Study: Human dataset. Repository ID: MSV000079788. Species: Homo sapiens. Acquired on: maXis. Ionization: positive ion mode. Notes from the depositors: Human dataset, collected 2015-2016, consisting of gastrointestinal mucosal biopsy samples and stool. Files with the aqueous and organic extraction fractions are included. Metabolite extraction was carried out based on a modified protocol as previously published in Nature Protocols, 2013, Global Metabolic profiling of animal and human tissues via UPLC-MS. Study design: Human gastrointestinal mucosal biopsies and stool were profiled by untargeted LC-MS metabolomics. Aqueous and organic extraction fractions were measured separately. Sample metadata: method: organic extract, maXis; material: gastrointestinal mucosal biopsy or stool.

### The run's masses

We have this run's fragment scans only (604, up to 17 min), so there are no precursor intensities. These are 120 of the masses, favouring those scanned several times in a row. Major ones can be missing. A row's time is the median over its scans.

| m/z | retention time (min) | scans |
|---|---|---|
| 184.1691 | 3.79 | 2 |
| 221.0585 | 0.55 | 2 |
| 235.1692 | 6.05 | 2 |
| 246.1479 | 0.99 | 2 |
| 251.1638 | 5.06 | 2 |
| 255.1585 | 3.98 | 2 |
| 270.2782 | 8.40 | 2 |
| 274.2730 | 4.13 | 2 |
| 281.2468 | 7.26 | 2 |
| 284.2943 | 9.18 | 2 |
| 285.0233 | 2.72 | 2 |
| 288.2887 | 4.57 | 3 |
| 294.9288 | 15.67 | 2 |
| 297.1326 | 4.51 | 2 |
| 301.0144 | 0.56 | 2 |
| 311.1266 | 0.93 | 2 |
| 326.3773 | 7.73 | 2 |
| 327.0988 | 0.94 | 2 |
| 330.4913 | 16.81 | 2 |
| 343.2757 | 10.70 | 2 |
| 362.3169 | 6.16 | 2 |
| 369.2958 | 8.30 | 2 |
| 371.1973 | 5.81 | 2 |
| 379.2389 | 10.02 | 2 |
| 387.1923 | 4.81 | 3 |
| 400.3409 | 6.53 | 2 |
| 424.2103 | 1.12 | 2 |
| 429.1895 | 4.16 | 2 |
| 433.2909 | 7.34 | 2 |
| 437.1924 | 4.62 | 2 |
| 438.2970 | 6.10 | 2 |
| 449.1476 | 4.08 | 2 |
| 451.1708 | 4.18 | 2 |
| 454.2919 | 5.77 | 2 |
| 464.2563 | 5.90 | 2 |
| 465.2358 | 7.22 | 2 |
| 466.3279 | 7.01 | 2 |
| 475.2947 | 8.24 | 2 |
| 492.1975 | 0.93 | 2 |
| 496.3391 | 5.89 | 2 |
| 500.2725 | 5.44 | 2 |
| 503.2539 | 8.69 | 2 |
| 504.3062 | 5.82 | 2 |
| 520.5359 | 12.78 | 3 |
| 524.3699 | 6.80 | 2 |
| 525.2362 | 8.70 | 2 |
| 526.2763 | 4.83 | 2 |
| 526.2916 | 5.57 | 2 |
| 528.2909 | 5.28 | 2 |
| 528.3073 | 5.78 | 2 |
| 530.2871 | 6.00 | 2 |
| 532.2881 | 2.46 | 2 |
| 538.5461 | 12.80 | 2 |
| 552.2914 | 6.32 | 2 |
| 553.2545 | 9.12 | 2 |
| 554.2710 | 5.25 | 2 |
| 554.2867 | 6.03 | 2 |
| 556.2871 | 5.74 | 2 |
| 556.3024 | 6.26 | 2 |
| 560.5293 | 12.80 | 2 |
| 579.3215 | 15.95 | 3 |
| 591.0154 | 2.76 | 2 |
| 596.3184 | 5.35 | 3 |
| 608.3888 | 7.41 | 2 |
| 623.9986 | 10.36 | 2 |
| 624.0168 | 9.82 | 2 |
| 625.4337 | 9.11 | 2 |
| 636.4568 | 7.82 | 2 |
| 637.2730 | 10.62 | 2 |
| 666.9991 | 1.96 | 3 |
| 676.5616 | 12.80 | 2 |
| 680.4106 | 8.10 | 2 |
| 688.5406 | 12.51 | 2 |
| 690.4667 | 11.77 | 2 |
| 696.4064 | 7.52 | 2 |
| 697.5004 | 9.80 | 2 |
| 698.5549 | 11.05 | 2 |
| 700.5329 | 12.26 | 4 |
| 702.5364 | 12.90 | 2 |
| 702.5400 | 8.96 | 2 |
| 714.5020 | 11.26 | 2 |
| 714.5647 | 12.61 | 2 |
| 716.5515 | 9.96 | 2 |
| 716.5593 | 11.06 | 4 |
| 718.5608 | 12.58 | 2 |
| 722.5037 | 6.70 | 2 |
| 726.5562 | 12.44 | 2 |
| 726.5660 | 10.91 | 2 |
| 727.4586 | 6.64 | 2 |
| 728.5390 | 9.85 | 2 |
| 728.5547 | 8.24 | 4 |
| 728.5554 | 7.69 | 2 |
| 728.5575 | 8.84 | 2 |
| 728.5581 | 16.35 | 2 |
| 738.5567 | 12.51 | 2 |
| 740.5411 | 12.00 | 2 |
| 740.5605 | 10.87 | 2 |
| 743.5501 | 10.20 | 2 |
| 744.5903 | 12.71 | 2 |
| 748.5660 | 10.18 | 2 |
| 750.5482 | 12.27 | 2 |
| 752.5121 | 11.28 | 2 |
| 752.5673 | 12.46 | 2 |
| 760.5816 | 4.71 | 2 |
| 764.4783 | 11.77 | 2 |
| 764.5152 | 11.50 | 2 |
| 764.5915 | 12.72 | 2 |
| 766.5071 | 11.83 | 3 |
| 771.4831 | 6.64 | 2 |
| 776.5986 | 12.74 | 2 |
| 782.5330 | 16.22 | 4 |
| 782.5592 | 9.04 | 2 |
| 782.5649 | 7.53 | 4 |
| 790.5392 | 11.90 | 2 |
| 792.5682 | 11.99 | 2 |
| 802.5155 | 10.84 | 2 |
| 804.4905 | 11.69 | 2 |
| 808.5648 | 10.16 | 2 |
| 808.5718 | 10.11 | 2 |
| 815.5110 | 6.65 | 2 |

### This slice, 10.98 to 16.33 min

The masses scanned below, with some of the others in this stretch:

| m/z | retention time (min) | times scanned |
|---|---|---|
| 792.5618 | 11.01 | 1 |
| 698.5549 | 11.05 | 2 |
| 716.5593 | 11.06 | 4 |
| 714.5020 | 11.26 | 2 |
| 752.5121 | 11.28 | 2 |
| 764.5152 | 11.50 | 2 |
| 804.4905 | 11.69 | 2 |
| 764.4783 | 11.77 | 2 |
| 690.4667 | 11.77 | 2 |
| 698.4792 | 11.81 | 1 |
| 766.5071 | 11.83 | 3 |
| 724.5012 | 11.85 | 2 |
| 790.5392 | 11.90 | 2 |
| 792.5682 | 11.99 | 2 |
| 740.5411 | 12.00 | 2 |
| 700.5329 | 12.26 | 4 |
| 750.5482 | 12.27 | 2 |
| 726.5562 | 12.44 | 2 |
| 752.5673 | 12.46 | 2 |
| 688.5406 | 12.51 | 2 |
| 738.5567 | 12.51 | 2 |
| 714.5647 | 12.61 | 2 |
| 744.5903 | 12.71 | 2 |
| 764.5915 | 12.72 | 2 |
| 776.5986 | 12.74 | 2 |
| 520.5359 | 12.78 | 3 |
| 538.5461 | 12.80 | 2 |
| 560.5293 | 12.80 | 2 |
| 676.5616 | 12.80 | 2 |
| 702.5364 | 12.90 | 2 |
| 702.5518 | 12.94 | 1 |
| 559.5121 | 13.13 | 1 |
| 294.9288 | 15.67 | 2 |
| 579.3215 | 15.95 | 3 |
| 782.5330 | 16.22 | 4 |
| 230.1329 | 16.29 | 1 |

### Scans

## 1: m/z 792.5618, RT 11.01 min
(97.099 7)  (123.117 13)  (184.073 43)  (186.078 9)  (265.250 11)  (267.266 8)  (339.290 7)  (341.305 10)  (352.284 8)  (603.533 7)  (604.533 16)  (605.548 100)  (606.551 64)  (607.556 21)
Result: Small ions: 123.117 C9H15+. No confident formula. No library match.

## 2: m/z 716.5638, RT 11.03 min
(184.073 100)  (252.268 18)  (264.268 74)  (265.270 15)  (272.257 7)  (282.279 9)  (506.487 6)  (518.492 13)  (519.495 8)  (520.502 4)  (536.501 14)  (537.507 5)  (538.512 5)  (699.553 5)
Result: Precursor loses C6H12O6 to 536.501. Formula candidates: C40H78NO9+, score 0.89; C47H74NO4+, score 0.10. The first would be C40H77NO9 as [M+H]+. Assuming C40H78NO9+: assigned product ions: 536.501 C34H66NO3+, 518.492 C34H64NO2+, 282.279 C18H36NO+, 272.257 C16H34NO2+, 264.268 C18H34N+, 252.268 C17H34N+. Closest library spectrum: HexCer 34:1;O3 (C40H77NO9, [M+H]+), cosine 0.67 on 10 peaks; too weak to name it. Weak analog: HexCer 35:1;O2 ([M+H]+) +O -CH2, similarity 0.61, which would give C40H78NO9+.

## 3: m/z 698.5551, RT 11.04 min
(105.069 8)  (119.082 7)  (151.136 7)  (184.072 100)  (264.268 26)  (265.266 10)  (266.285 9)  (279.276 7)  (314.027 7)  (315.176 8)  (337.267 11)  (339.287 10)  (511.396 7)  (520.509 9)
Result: Small ions: 105.069 C8H9+. No confident formula. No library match.

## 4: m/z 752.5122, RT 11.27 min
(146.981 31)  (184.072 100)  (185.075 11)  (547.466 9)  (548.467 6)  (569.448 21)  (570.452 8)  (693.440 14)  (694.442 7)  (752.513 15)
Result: Tentative composition C42H75NO8P+.
Peaks:
548.467 C34H62NO4+
752.513 C42H75NO8P+ (precursor)

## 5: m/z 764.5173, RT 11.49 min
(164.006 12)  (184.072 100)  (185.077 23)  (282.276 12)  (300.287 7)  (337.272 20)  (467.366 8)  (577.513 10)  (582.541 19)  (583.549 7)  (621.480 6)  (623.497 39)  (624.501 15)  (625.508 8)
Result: Tentative composition C43H75NO8P+. Likely class: Glycerophospholipids.
Peaks:
282.276 C18H36NO+
300.287 C18H38NO2+
337.272 C21H37O3+
467.366 C28H52O3P+

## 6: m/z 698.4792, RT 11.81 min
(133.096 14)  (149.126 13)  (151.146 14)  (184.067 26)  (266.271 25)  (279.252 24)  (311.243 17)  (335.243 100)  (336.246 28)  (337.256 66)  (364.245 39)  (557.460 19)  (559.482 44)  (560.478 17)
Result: Precursor loses C2H8NO4P to 557.460. Small ions: 133.096 C5H13N2O2+. No confident formula. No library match.

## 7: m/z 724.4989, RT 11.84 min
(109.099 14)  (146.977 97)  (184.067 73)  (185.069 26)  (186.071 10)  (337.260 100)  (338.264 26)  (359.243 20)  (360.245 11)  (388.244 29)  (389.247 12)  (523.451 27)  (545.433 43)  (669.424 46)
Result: No confident formula. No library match.

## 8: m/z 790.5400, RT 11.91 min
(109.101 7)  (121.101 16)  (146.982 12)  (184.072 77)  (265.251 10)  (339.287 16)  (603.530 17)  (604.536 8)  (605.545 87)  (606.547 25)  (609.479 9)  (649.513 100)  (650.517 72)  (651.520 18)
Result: Tentative composition C45H77NO8P+. A better scan would help confirm this.
Peaks:
109.101 C8H13+
121.101 C9H13+
265.251 C18H33O+
339.287 C21H39O3+
603.530 C39H71O4+

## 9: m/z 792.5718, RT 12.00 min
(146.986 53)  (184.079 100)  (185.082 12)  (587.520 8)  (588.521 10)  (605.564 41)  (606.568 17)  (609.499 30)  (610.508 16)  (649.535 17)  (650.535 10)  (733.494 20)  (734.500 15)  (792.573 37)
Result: Tentative composition C42H83NO10P+.
Peaks:
588.521 C34H70NO6+
605.564 C36H78O4P+
609.499 C37H70O4P+
650.535 C39H72NO6+
733.494 C39H74O10P+
734.500 C38H73NO10P+
792.573 C42H83NO10P+ (precursor)

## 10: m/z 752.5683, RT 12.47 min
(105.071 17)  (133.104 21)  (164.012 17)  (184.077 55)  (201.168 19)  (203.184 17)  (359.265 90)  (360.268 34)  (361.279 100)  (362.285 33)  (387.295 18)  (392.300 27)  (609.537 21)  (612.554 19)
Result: No confident formula. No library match.

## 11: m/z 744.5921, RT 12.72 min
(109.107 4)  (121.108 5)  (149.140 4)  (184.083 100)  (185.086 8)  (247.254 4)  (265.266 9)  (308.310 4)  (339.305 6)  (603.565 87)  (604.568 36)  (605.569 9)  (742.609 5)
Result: Tentative composition C42H83NO7P+. A better scan would help confirm this.
Peaks:
339.305 C25H39+

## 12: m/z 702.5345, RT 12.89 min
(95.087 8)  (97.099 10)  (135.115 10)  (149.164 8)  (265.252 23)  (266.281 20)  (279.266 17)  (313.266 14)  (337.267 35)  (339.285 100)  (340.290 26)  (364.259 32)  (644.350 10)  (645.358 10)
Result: No confident formula. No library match.

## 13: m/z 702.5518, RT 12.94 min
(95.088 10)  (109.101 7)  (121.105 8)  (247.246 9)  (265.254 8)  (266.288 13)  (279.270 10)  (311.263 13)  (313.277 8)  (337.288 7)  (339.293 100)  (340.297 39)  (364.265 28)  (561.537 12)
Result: Small ions: 109.101 C8H13+. No confident formula. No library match.

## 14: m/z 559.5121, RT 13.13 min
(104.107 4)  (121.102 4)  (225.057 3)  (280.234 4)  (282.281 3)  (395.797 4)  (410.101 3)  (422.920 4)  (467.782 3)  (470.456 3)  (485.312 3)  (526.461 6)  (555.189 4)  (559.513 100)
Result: Tentative composition C34H68N2NaO2+. This ion alone may not settle the call.

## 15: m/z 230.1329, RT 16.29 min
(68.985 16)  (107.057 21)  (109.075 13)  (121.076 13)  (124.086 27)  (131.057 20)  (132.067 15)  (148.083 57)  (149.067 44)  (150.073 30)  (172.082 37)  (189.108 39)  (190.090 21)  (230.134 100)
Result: Small ions: 109.075 C6H9N2+. No confident formula. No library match.

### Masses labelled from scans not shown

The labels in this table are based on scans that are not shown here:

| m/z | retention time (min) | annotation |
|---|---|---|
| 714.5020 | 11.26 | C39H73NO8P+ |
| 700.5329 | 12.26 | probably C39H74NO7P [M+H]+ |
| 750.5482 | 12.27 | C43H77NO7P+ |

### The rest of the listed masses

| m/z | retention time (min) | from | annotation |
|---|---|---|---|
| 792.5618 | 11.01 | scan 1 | unassigned |
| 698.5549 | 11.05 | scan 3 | unassigned |
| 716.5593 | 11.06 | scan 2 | unassigned |
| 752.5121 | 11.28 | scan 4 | tentatively C42H75NO8P+ |
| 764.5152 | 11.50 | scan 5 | tentatively C43H75NO8P+ |
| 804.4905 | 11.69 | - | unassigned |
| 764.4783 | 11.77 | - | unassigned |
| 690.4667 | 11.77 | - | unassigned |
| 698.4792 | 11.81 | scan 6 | unassigned |
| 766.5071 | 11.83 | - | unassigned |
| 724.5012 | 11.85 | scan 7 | unassigned |
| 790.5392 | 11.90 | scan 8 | tentatively C45H77NO8P+ |
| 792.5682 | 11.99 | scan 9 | tentatively C42H83NO10P+ |
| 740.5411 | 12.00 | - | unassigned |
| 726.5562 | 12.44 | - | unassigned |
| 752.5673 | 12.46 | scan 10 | unassigned |
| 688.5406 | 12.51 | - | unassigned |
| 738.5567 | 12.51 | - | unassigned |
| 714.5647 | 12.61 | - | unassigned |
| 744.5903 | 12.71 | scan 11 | tentatively C42H83NO7P+ |
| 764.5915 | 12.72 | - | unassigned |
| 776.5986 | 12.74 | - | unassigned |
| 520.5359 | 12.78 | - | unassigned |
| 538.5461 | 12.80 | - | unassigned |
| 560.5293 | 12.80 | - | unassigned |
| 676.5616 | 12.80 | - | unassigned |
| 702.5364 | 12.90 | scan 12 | unassigned |
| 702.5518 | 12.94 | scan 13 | unassigned |
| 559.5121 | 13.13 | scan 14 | tentatively C34H68N2NaO2+ |
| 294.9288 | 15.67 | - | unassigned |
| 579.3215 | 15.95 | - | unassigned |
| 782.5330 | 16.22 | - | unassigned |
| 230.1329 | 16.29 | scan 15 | unassigned |